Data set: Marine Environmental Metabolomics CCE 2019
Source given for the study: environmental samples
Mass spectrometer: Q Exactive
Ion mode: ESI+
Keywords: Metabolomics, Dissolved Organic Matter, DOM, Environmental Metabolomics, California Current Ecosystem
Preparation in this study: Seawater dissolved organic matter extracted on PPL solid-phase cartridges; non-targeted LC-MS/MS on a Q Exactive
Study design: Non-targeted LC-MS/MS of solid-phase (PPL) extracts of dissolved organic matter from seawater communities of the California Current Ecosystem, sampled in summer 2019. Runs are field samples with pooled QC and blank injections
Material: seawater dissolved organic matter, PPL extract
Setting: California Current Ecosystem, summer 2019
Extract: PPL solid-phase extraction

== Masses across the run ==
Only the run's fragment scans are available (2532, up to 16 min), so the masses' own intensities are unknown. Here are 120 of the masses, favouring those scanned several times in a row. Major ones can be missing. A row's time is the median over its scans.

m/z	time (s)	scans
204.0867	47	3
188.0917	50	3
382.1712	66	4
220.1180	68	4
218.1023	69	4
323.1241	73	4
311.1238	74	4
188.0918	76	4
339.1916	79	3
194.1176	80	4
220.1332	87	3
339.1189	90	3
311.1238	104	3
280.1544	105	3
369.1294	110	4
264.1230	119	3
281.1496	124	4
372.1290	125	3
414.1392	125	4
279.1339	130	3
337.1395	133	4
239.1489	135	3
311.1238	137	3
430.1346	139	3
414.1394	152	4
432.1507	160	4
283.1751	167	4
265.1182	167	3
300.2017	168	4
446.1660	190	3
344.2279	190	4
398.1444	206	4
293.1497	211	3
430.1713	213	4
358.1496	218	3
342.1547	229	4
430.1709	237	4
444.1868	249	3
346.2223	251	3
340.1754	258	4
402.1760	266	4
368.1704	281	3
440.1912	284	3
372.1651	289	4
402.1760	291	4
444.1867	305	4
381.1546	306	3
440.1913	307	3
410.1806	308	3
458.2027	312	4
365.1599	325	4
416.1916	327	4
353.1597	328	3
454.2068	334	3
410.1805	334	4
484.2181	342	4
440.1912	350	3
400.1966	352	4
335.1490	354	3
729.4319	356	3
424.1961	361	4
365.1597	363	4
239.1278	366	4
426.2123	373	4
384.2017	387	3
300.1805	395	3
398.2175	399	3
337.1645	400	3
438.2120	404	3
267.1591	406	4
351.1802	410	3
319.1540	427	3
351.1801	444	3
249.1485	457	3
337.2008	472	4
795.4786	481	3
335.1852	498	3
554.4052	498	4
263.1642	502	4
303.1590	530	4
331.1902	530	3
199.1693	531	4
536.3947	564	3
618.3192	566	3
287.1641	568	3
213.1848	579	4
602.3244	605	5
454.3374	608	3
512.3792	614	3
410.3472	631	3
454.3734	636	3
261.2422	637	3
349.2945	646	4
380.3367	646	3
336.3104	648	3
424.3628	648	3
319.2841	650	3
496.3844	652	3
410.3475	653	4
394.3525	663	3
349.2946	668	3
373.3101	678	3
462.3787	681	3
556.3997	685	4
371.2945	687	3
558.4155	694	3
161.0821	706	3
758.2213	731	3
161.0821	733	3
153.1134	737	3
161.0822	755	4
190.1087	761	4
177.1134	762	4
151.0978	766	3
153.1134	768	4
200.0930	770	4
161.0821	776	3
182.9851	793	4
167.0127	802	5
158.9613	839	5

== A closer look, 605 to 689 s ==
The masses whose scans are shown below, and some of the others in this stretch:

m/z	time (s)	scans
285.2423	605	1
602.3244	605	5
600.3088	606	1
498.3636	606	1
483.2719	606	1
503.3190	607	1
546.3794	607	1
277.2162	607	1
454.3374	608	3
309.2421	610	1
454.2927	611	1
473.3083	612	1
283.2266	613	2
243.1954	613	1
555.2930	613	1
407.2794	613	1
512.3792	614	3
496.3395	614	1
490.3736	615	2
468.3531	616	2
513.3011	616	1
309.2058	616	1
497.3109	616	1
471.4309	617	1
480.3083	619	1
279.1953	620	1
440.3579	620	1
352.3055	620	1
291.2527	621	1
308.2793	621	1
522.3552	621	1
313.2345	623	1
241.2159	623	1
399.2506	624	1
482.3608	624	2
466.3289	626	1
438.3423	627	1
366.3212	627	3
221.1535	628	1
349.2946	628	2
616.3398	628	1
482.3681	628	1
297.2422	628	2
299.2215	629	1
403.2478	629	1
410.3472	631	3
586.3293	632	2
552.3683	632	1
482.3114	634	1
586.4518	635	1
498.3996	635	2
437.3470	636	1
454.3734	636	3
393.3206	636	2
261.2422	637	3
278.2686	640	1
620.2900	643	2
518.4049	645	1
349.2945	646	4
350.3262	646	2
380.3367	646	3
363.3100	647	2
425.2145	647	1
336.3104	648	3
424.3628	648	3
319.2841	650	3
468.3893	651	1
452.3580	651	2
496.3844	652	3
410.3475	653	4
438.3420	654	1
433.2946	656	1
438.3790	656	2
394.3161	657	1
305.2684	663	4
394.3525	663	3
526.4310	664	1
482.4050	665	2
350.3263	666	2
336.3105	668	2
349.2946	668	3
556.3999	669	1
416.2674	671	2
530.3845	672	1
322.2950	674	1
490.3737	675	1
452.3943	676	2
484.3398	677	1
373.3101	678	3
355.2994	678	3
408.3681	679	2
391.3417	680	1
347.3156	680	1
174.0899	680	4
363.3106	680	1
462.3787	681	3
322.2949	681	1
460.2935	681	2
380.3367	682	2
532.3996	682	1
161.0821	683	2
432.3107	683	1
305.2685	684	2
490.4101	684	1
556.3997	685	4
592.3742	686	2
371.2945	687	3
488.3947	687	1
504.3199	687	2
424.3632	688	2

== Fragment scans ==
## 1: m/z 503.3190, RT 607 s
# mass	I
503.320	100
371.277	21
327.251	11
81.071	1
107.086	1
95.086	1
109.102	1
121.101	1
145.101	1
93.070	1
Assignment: Composition C24H48NaO9+; not identified further. Another ion of the same compound would help confirm this.

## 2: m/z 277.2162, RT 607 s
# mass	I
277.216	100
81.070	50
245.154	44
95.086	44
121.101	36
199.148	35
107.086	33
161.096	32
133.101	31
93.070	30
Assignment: Composition C18H29O2+; not identified further. Estimated probability 1.00.
Annotated peaks: m/z 81.070 C6H9+; m/z 93.070 C7H9+; m/z 95.086 C7H11+; m/z 107.086 C8H11+; m/z 161.096 C11H13O+; m/z 199.148 C15H19+; m/z 277.216 precursor

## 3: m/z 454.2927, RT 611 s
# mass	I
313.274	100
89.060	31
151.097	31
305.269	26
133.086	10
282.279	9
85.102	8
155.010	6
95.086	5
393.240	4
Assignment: Level 3: LPE 16:0 | C21H44NO7P | [M+H]+.
Annotated peaks: m/z 85.102 C6H13+; m/z 89.060 C4H9O2+; m/z 95.086 C7H11+; m/z 151.097 C6H15O4+; m/z 155.010 C3H8O5P+

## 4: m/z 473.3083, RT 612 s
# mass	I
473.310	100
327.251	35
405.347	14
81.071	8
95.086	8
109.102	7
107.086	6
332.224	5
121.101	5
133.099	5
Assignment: Composition C23H46NaO8+; not identified further. Another ion of the same compound would help confirm this.

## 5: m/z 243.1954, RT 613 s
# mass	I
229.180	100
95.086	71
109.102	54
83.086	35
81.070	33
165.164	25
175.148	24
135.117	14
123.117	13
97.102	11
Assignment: C14H27O3+; most likely C14H26O3 as [M+H]+. No structure assigned. Estimated probability 0.98.
Annotated peaks: m/z 81.070 C6H9+; m/z 83.086 C6H11+; m/z 95.086 C7H11+; m/z 97.102 C7H13+; m/z 109.102 C8H13+; m/z 123.117 C9H15+; m/z 165.164 C12H21+ (loss of C2H6O3); m/z 175.148 C13H19+; m/z 229.180 C13H25O3+ (loss of CH2)
Ranked candidates for C14H26O3 [M+H]+: 14% methyl 11-oxotridecanoate, CCC(=O)CCCCCCCCCC(=O)OC; 86% none of these

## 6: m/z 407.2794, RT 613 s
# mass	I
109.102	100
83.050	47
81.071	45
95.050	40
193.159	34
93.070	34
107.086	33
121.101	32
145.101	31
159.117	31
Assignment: Composition C24H39O5+; not identified further. Estimated probability 1.00.
Annotated peaks: m/z 81.071 C6H9+; m/z 83.050 C5H7O+; m/z 93.070 C7H9+; m/z 95.050 C6H7O+; m/z 107.086 C8H11+; m/z 109.102 C8H13+; m/z 159.117 C12H15+; m/z 193.159 C13H21O+

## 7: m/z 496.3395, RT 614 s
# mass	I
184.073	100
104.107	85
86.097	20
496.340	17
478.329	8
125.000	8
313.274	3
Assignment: Level 3: LPC 16:0 | C24H50NO7P | [M+H]+. The spectrum gives chain length, not branching or attachment site.
Annotated peaks: m/z 86.097 C5H12N+; m/z 104.107 C5H14NO+; m/z 125.000 C2H6O4P+; m/z 184.073 C5H15NO4P+; m/z 478.329 C24H49NO6P+ (loss of H2O); m/z 496.340 precursor

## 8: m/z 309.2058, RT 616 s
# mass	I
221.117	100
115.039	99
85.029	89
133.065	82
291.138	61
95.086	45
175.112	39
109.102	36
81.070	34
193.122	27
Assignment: Composition C18H29O4+; not identified further. Estimated probability 1.00.
Annotated peaks: m/z 81.070 C6H9+; m/z 85.029 C4H5O2+; m/z 95.086 C7H11+; m/z 109.102 C8H13+; m/z 115.039 C5H7O3+; m/z 133.065 C9H9O+; m/z 175.112 C12H15O+; m/z 193.122 C12H17O2+; m/z 221.117 C13H17O3+ (loss of C5H12O)

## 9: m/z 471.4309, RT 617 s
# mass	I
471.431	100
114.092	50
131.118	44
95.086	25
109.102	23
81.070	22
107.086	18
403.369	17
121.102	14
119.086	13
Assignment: Ion formula probably C31H55N2O+. Estimated probability 0.90.
Annotated peaks: m/z 81.070 C6H9+; m/z 95.086 C7H11+; m/z 107.086 C8H11+; m/z 109.102 C8H13+; m/z 114.092 C6H12NO+; m/z 119.086 C9H11+; m/z 131.118 C6H15N2O+; m/z 403.369 C26H47N2O+ (loss of C5H8); m/z 471.431 precursor

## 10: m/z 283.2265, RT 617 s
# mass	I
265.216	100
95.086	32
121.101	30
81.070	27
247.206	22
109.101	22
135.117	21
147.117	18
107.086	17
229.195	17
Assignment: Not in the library, but it fragments like FA 18:2;O offset by -14.0157 = -CH2. That gives C17H30O3 ([M+H]+). Reads as one CH2 fewer (demethylated form or lower homolog). The formula is firmer than the structure.
Annotated peaks: m/z 81.070 C6H9+; m/z 95.086 C7H11+; m/z 107.086 C8H11+; m/z 109.101 C8H13+; m/z 135.117 C10H15+; m/z 147.117 C11H15+; m/z 229.195 C17H25+ (loss of 3 H2O); m/z 247.206 C17H27O+ (loss of 2 H2O); m/z 265.216 C17H29O2+ (loss of H2O)

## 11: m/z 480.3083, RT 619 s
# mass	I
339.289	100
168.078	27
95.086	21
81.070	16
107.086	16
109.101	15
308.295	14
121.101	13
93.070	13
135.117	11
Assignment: lysophosphatidylethanolamine; LPE 18:1; C23H46NO7P; [M+H]+.
Annotated peaks: m/z 81.070 C6H9+; m/z 93.070 C7H9+; m/z 95.086 C7H11+; m/z 107.086 C8H11+; m/z 109.101 C8H13+; m/z 135.117 C10H15+; m/z 168.078 C5H15NO3P+

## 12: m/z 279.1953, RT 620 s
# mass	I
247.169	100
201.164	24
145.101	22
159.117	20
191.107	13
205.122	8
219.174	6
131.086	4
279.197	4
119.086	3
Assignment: Composition C17H27O3+; not identified further. Estimated probability 1.00.
Annotated peaks: m/z 131.086 C10H11+; m/z 159.117 C12H15+; m/z 191.107 C12H15O2+ (loss of C5H12O); m/z 201.164 C15H21+ (loss of C2H6O3); m/z 205.122 C13H17O2+ (loss of C4H10O); m/z 219.174 C15H23O+ (loss of C2H4O2); m/z 247.169 C16H23O2+ (loss of CH4O); m/z 279.197 precursor

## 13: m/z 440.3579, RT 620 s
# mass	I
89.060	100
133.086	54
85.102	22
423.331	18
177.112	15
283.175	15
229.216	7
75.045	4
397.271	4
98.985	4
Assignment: C22H50NO7+; most likely C22H46O7 as [M+NH4]+. No structure assigned. Estimated probability 0.99. Class: Organooxygen compounds.
Annotated peaks: m/z 75.045 C3H7O2+; m/z 85.102 C6H13+; m/z 89.060 C4H9O2+; m/z 177.112 C8H17O4+; m/z 229.216 C14H29O2+
Ranked candidates for C22H46O7 [M+NH4]+: 45% CCCCCCCCCCOCCOCCOCCOCCOCCOCCO; 6% CC(C)CCCCCCCOCCOCCOCCOCCOCCOCCO; 49% none of these

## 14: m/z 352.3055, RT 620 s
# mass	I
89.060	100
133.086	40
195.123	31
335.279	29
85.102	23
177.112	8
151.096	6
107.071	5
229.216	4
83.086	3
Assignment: C18H42NO5+; most likely C18H38O5 as [M+NH4]+. No structure assigned. Estimated probability 0.99. Class: Organooxygen compounds.
Annotated peaks: m/z 85.102 C6H13+; m/z 107.071 C4H11O3+; m/z 151.096 C6H15O4+; m/z 195.123 C8H19O5+
Ranked candidates for C18H38O5 [M+NH4]+: 37% 2-[2-[2-(2-decoxyethoxy)ethoxy]ethoxy]ethanol, CCCCCCCCCCOCCOCCOCCOCCO; 5% 2-[2-[2-[2-(8-methylnonoxy)ethoxy]ethoxy]ethoxy]ethanol, CC(C)CCCCCCCOCCOCCOCCOCCO; 58% none of these

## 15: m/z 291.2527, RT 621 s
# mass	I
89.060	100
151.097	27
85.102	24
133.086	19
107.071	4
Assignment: Composition C16H35O4+; not identified further. Estimated probability 1.00.
Annotated peaks: m/z 85.102 C6H13+; m/z 151.097 C6H15O4+

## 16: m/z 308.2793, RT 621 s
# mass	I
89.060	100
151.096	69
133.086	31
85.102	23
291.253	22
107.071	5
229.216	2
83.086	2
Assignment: [M+NH4]+ of C16H34O4; a weak lead is 2-[2-(2-decoxyethoxy)ethoxy]ethanol, CCCCCCCCCCOCCOCCOCCO or something close to it. Estimated probability 0.56. Class: Organooxygen compounds.
Annotated peaks: m/z 85.102 C6H13+; m/z 107.071 C4H11O3+; m/z 151.096 C6H15O4+

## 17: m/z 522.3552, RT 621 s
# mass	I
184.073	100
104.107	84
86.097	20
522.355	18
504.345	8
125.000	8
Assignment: LPC 18:1, C26H52NO7P, [M+H]+; lysophosphatidylcholine by its class-specific fragments.
Annotated peaks: m/z 86.097 C5H12N+; m/z 104.107 C5H14NO+; m/z 125.000 C2H6O4P+; m/z 184.073 C5H15NO4P+; m/z 522.355 precursor

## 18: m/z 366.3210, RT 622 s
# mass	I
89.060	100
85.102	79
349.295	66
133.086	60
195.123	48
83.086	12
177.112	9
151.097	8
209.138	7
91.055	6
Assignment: C19H44NO5+; most likely C19H40O5 as [M+NH4]+. No structure assigned. Estimated probability 0.96. Class: Organooxygen compounds.
Annotated peaks: m/z 83.086 C6H11+; m/z 85.102 C6H13+; m/z 91.055 C7H7+; m/z 151.097 C6H15O4+; m/z 195.123 C8H19O5+; m/z 209.138 C9H21O5+
Ranked candidates for C19H40O5 [M+NH4]+: 49% 2-[2-[2-(2-undecoxyethoxy)ethoxy]ethoxy]ethanol, CCCCCCCCCCCOCCOCCOCCOCCO; 51% none of these

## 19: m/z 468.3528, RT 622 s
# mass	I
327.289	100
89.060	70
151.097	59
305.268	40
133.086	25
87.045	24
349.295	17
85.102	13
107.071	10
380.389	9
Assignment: C23H50NO8+; most likely C23H46O8 as [M+NH4]+. No structure assigned. Estimated probability 0.92.
Annotated peaks: m/z 85.102 C6H13+; m/z 87.045 C4H7O2+; m/z 89.060 C4H9O2+; m/z 107.071 C4H11O3+; m/z 151.097 C6H15O4+

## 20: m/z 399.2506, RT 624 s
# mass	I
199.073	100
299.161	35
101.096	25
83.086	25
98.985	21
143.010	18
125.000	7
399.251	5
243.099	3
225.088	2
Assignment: [M+H]+ of C18H39O7P: Tri(butoxyethyl)phosphate, CCCCOCCOP(=O)(OCCOCCCC)OCCOCCCC. Estimated probability 0.90. Class: Organic phosphoric acids and derivatives.
Annotated peaks: m/z 83.086 C6H11+; m/z 98.985 H4O4P+; m/z 101.096 C6H13O+ (*CCOCCCC); m/z 125.000 C2H6O4P+; m/z 143.010 C2H8O5P+; m/z 199.073 C6H16O5P+; m/z 399.251 precursor
Ranked candidates for C18H39O7P [M+H]+: 90% Tri(butoxyethyl)phosphate, CCCCOCCOP(=O)(OCCOCCCC)OCCOCCCC; 10% none of these

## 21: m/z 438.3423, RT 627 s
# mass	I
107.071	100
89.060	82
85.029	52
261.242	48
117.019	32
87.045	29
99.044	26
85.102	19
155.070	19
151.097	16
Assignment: Ion formula probably C22H48NO7+. Estimated probability 0.52.
Annotated peaks: m/z 85.029 C4H5O2+; m/z 85.102 C6H13+; m/z 87.045 C4H7O2+; m/z 89.060 C4H9O2+; m/z 99.044 C5H7O2+; m/z 107.071 C4H11O3+; m/z 117.019 C4H5O4+; m/z 151.097 C6H15O4+; m/z 155.070 C8H11O3+

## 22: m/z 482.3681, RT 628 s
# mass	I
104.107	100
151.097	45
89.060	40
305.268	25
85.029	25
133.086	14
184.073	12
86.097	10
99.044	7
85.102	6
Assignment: Composition C24H52NO8+; not identified further. Estimated probability 0.91.
Annotated peaks: m/z 85.029 C4H5O2+; m/z 85.102 C6H13+; m/z 89.060 C4H9O2+; m/z 99.044 C5H7O2+; m/z 151.097 C6H15O4+

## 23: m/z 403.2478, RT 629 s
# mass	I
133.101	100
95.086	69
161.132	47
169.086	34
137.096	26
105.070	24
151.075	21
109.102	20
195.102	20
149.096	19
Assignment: Composition C24H35O5+; not identified further. Estimated probability 1.00.
Annotated peaks: m/z 95.086 C7H11+; m/z 105.070 C8H9+; m/z 109.102 C8H13+; m/z 137.096 C9H13O+; m/z 149.096 C10H13O+; m/z 151.075 C9H11O2+; m/z 161.132 C12H17+; m/z 169.086 C9H13O3+; m/z 195.102 C11H15O3+

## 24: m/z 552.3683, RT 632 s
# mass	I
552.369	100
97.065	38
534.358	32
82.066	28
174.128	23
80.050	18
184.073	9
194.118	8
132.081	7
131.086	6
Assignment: Composition C34H50NO5+; not identified further. Estimated probability 0.91.
Annotated peaks: m/z 80.050 C5H6N+; m/z 82.066 C5H8N+; m/z 97.065 C6H9O+; m/z 131.086 C10H11+; m/z 132.081 C9H10N+; m/z 174.128 C12H16N+; m/z 194.118 C11H16NO2+; m/z 534.358 C34H48NO4+ (loss of H2O); m/z 552.369 precursor

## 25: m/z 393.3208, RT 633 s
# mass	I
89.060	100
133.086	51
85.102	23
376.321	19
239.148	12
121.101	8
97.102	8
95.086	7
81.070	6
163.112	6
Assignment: C21H45O6+; most likely C21H44O6 as [M+H]+. No structure assigned. Estimated probability 0.94.
Annotated peaks: m/z 81.070 C6H9+; m/z 85.102 C6H13+; m/z 95.086 C7H11+; m/z 97.102 C7H13+; m/z 163.112 C11H15O+
Ranked candidates for C21H44O6 [M+H]+: 51% 2-[2-[2-[2-(2-undecoxyethoxy)ethoxy]ethoxy]ethoxy]ethanol, CCCCCCCCCCCOCCOCCOCCOCCOCCO; 4% CCCCCCCCC(C)COCCOCCOCCOCCOCCO; 3% CCCCCCCC(C)CCOCCOCCOCCOCCOCCO; 3% CCCCCCC(C)CCCOCCOCCOCCOCCOCCO; 39% none of these

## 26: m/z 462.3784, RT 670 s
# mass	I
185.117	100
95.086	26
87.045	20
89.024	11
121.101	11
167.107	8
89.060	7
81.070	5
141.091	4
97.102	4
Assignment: Ion formula probably C25H52NO6+. Another ion of the same compound would help confirm this. Estimated probability 0.73.
Annotated peaks: m/z 81.070 C6H9+; m/z 87.045 C4H7O2+; m/z 89.024 C3H5O3+; m/z 95.086 C7H11+; m/z 97.102 C7H13+; m/z 141.091 C8H13O2+; m/z 167.107 C10H15O2+; m/z 185.117 C10H17O3+

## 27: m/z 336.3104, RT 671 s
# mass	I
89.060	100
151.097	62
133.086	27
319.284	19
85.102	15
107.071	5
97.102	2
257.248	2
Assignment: Likely Triethylene Glycol Monododecyl Ether, CCCCCCCCCCCCOCCOCCOCCO or a close isomer (C18H38O4, [M+NH4]+). Estimated probability 0.72. Class: Organooxygen compounds.
Annotated peaks: m/z 85.102 C6H13+; m/z 107.071 C4H11O3+; m/z 151.097 C6H15O4+

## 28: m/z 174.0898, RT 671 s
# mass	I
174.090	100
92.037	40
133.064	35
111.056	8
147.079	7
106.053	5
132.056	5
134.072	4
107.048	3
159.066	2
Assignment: Losses from the precursor: HCN to 147.079. Low-mass fragments fit 134.072 C7H8N3+, 132.056 C7H6N3+.

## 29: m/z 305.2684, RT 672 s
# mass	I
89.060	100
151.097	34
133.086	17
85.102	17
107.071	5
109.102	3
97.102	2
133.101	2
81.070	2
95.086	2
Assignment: Likely 2-[2-(2-undecoxyethoxy)ethoxy]ethanol, CCCCCCCCCCCOCCOCCOCCO or a close isomer (C17H36O4, [M+H]+). Estimated probability 0.71. Class: Organooxygen compounds.
Annotated peaks: m/z 85.102 C6H13+; m/z 107.071 C4H11O3+; m/z 151.097 C6H15O4+

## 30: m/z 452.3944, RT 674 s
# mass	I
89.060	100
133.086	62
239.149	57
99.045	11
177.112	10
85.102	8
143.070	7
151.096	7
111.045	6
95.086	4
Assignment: Likely CCCCCCCCCCCCCCOCCOCCOCCOCCOCCO or a close isomer (C24H50O6, [M+NH4]+). Estimated probability 0.73. Class: Organooxygen compounds.
Annotated peaks: m/z 85.102 C6H13+; m/z 95.086 C7H11+; m/z 99.045 C5H7O2+; m/z 111.045 C6H7O2+; m/z 143.070 C7H11O3+; m/z 151.096 C6H15O4+; m/z 239.149 C10H23O6+

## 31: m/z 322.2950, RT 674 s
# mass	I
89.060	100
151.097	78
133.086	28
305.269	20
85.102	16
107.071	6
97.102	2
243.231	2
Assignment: [M+NH4]+ of C17H36O4; a weak lead is 2-[2-(2-undecoxyethoxy)ethoxy]ethanol, CCCCCCCCCCCOCCOCCOCCO or something close to it. Estimated probability 0.69. Class: Organooxygen compounds.
Annotated peaks: m/z 85.102 C6H13+; m/z 107.071 C4H11O3+; m/z 151.097 C6H15O4+; m/z 305.269 C17H37O4+ (loss of NH3)

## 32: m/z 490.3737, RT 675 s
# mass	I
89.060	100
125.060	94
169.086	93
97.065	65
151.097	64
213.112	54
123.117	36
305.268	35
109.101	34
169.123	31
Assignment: C26H52NO7+; most likely C26H48O7 as [M+NH4]+. No structure assigned. Estimated probability 0.84.
Annotated peaks: m/z 97.065 C6H9O+; m/z 109.101 C8H13+; m/z 123.117 C9H15+; m/z 125.060 C7H9O2+; m/z 151.097 C6H15O4+; m/z 169.086 C9H13O3+; m/z 169.123 C10H17O2+

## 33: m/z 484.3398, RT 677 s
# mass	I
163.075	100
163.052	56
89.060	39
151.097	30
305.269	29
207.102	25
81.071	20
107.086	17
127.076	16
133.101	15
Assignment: Low-mass fragments fit 151.097 C6H15O4+, 127.076 C7H11O2+, 107.086 C8H11+, 89.060 C4H9O2+.

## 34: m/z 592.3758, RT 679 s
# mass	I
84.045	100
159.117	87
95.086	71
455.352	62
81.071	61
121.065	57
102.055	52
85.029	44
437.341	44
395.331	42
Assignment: Formula candidates: C33H55NO6P+, score 0.61. Under C33H55NO6P+: assigned product ions: 437.341 C23H50O5P+, 395.331 C28H43O+, 159.117 C12H15+, 121.065 C8H9O+, 102.055 C4H8NO2+, 95.086 C7H11+, 85.029 C4H5O2+, 84.045 C4H6NO+, 81.071 C6H9+.

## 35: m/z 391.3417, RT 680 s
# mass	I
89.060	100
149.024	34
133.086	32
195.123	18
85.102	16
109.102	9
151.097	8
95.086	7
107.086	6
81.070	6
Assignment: [M+H]+ of C22H46O5; a weak lead is 2-[2-[2-(2-tetradecoxyethoxy)ethoxy]ethoxy]ethanol, CCCCCCCCCCCCCCOCCOCCOCCOCCO or something close to it. Estimated probability 0.68.
Annotated peaks: m/z 81.070 C6H9+; m/z 85.102 C6H13+; m/z 95.086 C7H11+; m/z 107.086 C8H11+; m/z 109.102 C8H13+; m/z 151.097 C6H15O4+; m/z 195.123 C8H19O5+

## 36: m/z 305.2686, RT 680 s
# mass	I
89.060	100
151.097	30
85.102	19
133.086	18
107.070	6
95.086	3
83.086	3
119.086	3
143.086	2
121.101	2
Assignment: Likely 2-[2-(2-undecoxyethoxy)ethoxy]ethanol, CCCCCCCCCCCOCCOCCOCCO or a close isomer (C17H36O4, [M+H]+). Estimated probability 0.71.
Annotated peaks: m/z 85.102 C6H13+; m/z 107.070 C4H11O3+; m/z 151.097 C6H15O4+

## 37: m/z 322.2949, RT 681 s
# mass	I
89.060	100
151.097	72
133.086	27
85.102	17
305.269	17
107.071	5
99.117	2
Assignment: [M+NH4]+ of C17H36O4; a weak lead is 2-[2-(2-undecoxyethoxy)ethoxy]ethanol, CCCCCCCCCCCOCCOCCOCCO or something close to it. Estimated probability 0.69. Class: Organooxygen compounds.
Annotated peaks: m/z 85.102 C6H13+; m/z 107.071 C4H11O3+; m/z 151.097 C6H15O4+; m/z 305.269 C17H37O4+ (loss of NH3)

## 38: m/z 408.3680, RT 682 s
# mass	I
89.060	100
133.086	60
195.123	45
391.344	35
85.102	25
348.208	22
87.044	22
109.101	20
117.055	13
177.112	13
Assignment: Appears at about the same time as scan 35, and together they fit one molecule, C22H46O5, as [M+H]+ there and [M+NH4]+ here. [M+NH4]+ of C22H46O5; a weak lead is 2-[2-[2-(2-tetradecoxyethoxy)ethoxy]ethoxy]ethanol, CCCCCCCCCCCCCCOCCOCCOCCOCCO or something close to it. Estimated probability 0.66. Class: Organooxygen compounds.
Annotated peaks: m/z 85.102 C6H13+; m/z 87.044 C4H7O2+; m/z 109.101 C8H13+; m/z 117.055 C5H9O3+; m/z 195.123 C8H19O5+; m/z 391.344 C22H47O5+ (loss of NH3)

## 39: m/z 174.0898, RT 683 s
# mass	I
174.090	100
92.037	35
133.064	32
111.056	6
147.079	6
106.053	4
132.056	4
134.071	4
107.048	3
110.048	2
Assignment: Losses from the precursor: HCN to 147.079. Low-mass fragments fit 134.071 C7H8N3+, 132.056 C7H6N3+.

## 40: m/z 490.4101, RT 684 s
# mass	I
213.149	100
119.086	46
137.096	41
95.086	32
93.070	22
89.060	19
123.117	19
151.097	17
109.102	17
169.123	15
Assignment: Formula candidates: C27H56NO6+, score 0.89. If right, neutral C27H52O6, [M+NH4]+. Under C27H56NO6+: fragment formulas: 213.149 C12H21O3+, 169.123 C10H17O2+, 151.097 C6H15O4+, 137.096 C9H13O+, 123.117 C9H15+, 119.086 C9H11+, 109.102 C8H13+, 95.086 C7H11+, 93.070 C7H9+.

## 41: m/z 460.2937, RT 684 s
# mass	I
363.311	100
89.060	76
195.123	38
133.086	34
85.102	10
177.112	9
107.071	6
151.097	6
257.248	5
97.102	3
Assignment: Likely CCCCCCCCCCCCOCCOCCOCCOCCOS(=O)(=O)O or a close isomer (C20H42O8S, [M+NH4]+). Estimated probability 0.75. Class: Organic sulfuric acids and derivatives.
Annotated peaks: m/z 85.102 C6H13+; m/z 89.060 C4H9O2+; m/z 107.071 C4H11O3+; m/z 151.097 C6H15O4+; m/z 177.112 C8H17O4+; m/z 195.123 C8H19O5+; m/z 257.248 C16H33O2+; m/z 363.311 C20H43O5+ (loss of H3NO3S)

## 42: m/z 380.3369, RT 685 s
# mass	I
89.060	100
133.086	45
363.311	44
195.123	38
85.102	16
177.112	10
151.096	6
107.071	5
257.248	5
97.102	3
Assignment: Likely 3,6,9,12-Tetraoxatetracosan-1-ol, CCCCCCCCCCCCOCCOCCOCCOCCO or a close isomer (C20H42O5, [M+NH4]+). Estimated probability 0.83. Class: Organooxygen compounds.
Annotated peaks: m/z 85.102 C6H13+; m/z 107.071 C4H11O3+; m/z 151.096 C6H15O4+; m/z 195.123 C8H19O5+; m/z 363.311 C20H43O5+ (loss of NH3)

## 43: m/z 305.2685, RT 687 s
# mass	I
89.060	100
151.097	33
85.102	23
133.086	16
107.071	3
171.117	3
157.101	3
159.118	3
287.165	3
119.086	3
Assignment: [M+H]+ of C17H36O4; a weak lead is 2-[2-(2-undecoxyethoxy)ethoxy]ethanol, CCCCCCCCCCCOCCOCCOCCO or something close to it. Estimated probability 0.70.
Annotated peaks: m/z 85.102 C6H13+; m/z 151.097 C6H15O4+

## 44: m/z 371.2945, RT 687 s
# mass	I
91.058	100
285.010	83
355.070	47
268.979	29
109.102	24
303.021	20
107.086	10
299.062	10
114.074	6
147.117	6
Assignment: C25H39O2+; most likely C25H38O2 as [M+H]+. No structure assigned. Much of the strong signal is not assigned to this ion.

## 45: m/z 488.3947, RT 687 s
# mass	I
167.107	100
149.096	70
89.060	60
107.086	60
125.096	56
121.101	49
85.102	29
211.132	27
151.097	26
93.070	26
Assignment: Ion formula probably C27H54NO6+. Another ion of the same compound would help confirm this. Estimated probability 0.86.
Annotated peaks: m/z 85.102 C6H13+; m/z 93.070 C7H9+; m/z 107.086 C8H11+; m/z 125.096 C8H13O+; m/z 149.096 C10H13O+; m/z 151.097 C6H15O4+; m/z 167.107 C10H15O2+

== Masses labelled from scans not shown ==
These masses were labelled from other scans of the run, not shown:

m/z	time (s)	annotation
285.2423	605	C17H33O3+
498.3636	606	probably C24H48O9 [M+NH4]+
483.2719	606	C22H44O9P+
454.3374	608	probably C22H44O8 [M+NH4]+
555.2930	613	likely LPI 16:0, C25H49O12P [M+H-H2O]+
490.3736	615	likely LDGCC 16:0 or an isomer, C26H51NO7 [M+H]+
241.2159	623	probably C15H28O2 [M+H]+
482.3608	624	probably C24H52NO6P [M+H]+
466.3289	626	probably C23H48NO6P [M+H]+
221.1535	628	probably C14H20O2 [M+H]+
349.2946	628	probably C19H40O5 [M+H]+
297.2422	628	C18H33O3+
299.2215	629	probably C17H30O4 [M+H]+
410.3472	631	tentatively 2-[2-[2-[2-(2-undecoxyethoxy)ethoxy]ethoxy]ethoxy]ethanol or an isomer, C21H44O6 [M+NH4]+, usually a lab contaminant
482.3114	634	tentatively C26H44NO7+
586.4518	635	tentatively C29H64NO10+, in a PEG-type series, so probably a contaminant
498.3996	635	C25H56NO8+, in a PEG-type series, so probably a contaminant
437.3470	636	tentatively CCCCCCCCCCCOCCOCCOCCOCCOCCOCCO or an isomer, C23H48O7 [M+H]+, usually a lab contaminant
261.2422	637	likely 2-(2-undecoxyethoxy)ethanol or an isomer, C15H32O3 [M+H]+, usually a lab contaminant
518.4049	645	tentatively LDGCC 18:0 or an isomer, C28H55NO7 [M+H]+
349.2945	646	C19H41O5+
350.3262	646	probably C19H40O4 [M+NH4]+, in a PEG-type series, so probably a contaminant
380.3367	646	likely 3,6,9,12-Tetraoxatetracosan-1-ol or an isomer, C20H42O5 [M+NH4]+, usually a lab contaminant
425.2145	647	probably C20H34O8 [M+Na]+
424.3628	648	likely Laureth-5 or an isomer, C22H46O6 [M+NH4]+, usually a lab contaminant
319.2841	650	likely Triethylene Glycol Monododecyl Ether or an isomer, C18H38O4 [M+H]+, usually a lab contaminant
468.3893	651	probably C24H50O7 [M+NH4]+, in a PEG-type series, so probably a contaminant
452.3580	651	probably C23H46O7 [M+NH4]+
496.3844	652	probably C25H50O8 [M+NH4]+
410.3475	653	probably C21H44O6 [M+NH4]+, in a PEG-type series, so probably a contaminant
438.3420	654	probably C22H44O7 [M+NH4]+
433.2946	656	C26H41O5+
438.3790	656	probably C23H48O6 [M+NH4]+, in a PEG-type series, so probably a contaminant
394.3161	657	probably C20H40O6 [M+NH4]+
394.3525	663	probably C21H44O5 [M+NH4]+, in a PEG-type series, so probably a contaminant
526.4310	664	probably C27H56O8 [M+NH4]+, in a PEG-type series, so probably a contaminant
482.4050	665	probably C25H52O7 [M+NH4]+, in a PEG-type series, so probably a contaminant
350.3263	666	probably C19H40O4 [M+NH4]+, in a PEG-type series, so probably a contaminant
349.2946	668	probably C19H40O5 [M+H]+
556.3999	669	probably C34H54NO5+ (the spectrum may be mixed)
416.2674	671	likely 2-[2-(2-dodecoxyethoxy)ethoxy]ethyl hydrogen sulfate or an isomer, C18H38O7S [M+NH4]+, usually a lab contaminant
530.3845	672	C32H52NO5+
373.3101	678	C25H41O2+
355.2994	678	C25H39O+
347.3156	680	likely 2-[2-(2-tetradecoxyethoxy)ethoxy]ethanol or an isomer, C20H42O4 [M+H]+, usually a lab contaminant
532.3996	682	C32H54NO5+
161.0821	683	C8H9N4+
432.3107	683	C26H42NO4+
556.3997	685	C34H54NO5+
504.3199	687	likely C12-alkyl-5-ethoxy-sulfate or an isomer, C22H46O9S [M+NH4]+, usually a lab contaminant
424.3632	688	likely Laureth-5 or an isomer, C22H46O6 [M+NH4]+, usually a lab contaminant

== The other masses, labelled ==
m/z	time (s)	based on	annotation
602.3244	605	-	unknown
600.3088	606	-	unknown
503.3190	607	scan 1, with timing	probably [M+Na]+ of the molecule that gives 498.3636 (C24H48O9)
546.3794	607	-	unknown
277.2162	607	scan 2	C18H29O2+
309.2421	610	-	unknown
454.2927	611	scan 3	LPE 16:0, C21H44NO7P [M+H]+
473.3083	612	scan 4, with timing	probably [M+Na]+ of the molecule that gives 468.3531 (C23H46O8)
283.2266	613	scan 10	probably C17H30O3 [M+H]+
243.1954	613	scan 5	probably C14H26O3 [M+H]+
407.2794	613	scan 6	C24H39O5+
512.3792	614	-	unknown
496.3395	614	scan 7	LPC 16:0, C24H50NO7P [M+H]+
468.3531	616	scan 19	probably C23H46O8 [M+NH4]+
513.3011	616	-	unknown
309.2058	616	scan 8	C18H29O4+
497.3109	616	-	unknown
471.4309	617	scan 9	tentatively C31H55N2O+
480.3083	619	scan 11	LPE 18:1, C23H46NO7P [M+H]+
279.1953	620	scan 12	C17H27O3+
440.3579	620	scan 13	probably C22H46O7 [M+NH4]+
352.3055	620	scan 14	probably C18H38O5 [M+NH4]+
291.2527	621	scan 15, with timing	probably [M+H]+ of the molecule that gives 308.2793 (tentatively 2-[2-(2-decoxyethoxy)ethoxy]ethanol or an isomer), usually a lab contaminant
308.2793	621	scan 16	tentatively 2-[2-(2-decoxyethoxy)ethoxy]ethanol or an isomer, C16H34O4 [M+NH4]+, usually a lab contaminant
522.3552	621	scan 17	LPC 18:1, C26H52NO7P [M+H]+
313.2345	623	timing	probably [M+Na]+ of the molecule that gives 308.2793 (tentatively 2-[2-(2-decoxyethoxy)ethoxy]ethanol or an isomer), usually a lab contaminant
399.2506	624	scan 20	Tri(butoxyethyl)phosphate, C18H39O7P [M+H]+, usually a lab contaminant
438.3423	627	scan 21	tentatively C22H48NO7+
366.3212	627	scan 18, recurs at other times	probably C19H40O5 [M+NH4]+ (perhaps background, or a peak's tail)
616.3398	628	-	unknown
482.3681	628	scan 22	C24H52NO8+
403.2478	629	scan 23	C24H35O5+
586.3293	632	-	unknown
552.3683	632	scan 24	C34H50NO5+
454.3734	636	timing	probably [M+NH4]+ of the molecule that gives 437.3470 (tentatively CCCCCCCCCCCOCCOCCOCCOCCOCCOCCO or an isomer), usually a lab contaminant
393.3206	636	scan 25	probably C21H44O6 [M+H]+
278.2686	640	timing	probably [M+NH4]+ of the molecule that gives 261.2422 (likely 2-(2-undecoxyethoxy)ethanol or an isomer), usually a lab contaminant
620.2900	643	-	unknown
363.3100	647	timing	probably [M+H]+ of the molecule that gives 380.3367 (likely 3,6,9,12-Tetraoxatetracosan-1-ol or an isomer), usually a lab contaminant
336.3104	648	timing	probably [M+NH4]+ of the molecule that gives 319.2841 (likely Triethylene Glycol Monododecyl Ether or an isomer), usually a lab contaminant
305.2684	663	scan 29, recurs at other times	likely 2-[2-(2-undecoxyethoxy)ethoxy]ethanol or an isomer, C17H36O4 [M+H]+, usually a lab contaminant (perhaps background, or a peak's tail)
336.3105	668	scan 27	likely Triethylene Glycol Monododecyl Ether or an isomer, C18H38O4 [M+NH4]+, usually a lab contaminant
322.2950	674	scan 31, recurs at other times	tentatively 2-[2-(2-undecoxyethoxy)ethoxy]ethanol or an isomer, C17H36O4 [M+NH4]+, usually a lab contaminant (perhaps background, or a peak's tail)
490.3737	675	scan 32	probably C26H48O7 [M+NH4]+
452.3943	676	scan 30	likely CCCCCCCCCCCCCCOCCOCCOCCOCCOCCO or an isomer, C24H50O6 [M+NH4]+, usually a lab contaminant
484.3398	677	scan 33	unknown
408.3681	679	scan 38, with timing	probably [M+NH4]+ of the molecule that gives 391.3417 (C22H46O5), usually a lab contaminant
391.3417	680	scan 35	tentatively 2-[2-[2-(2-tetradecoxyethoxy)ethoxy]ethoxy]ethanol or an isomer, C22H46O5 [M+H]+, usually a lab contaminant
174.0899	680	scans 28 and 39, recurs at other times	unknown (perhaps background, or a peak's tail)
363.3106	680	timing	probably [M+H]+ of the molecule that gives 380.3367 (likely 3,6,9,12-Tetraoxatetracosan-1-ol or an isomer), usually a lab contaminant
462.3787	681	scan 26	tentatively C25H52NO6+
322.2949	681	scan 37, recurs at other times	tentatively 2-[2-(2-undecoxyethoxy)ethoxy]ethanol or an isomer, C17H36O4 [M+NH4]+, usually a lab contaminant (perhaps background, or a peak's tail)
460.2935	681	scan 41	likely CCCCCCCCCCCCOCCOCCOCCOCCOS(=O)(=O)O or an isomer, C20H42O8S [M+NH4]+, usually a lab contaminant
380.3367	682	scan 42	likely 3,6,9,12-Tetraoxatetracosan-1-ol or an isomer, C20H42O5 [M+NH4]+, usually a lab contaminant
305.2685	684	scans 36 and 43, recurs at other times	likely 2-[2-(2-undecoxyethoxy)ethoxy]ethanol or an isomer, C17H36O4 [M+H]+, usually a lab contaminant (perhaps background, or a peak's tail)
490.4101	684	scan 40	unknown
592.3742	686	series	likely an ethoxylated polymer, one of a series 44.026 Da apart in neutral mass
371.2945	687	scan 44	probably C25H38O2 [M+H]+ (the spectrum may be mixed)
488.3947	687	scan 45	tentatively C27H54NO6+

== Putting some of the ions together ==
- At 606 s, 2 masses probably come from one molecule, C24H48O9: 498.3636 [M+NH4]+ and 503.3190 [M+Na]+.
- At 616 s, 2 masses probably come from one molecule, C23H46O8: 468.3531 [M+NH4]+ and 473.3083 [M+Na]+.
- At 621 s, 3 masses probably come from one molecule, tentatively 2-[2-(2-decoxyethoxy)ethoxy]ethanol or an isomer (C16H34O4), usually a lab contaminant: 308.2793 [M+NH4]+, 291.2527 [M+H]+ and 313.2345 [M+Na]+.
- At 636 s, 2 masses probably come from one molecule, tentatively CCCCCCCCCCCOCCOCCOCCOCCOCCOCCO or an isomer (C23H48O7), usually a lab contaminant: 437.3470 [M+H]+ and 454.3734 [M+NH4]+.
- At 637 s, 2 masses probably come from one molecule, likely 2-(2-undecoxyethoxy)ethanol or an isomer (C15H32O3), usually a lab contaminant: 261.2422 [M+H]+ and 278.2686 [M+NH4]+.
- At 646 s, 2 masses probably come from one molecule, likely 3,6,9,12-Tetraoxatetracosan-1-ol or an isomer (C20H42O5), usually a lab contaminant: 380.3367 [M+NH4]+ and 363.3100 [M+H]+.
- At 650 s, 2 masses probably come from one molecule, likely Triethylene Glycol Monododecyl Ether or an isomer (C18H38O4), usually a lab contaminant: 319.2841 [M+H]+ and 336.3104 [M+NH4]+.
- At 680 s, 2 masses probably come from one molecule, tentatively 2-[2-[2-(2-tetradecoxyethoxy)ethoxy]ethoxy]ethanol or an isomer (C22H46O5), usually a lab contaminant: 391.3417 [M+H]+ and 408.3681 [M+NH4]+.
- At 682 s, 2 masses probably come from one molecule, likely 3,6,9,12-Tetraoxatetracosan-1-ol or an isomer (C20H42O5), usually a lab contaminant: 380.3367 [M+NH4]+ and 363.3106 [M+H]+.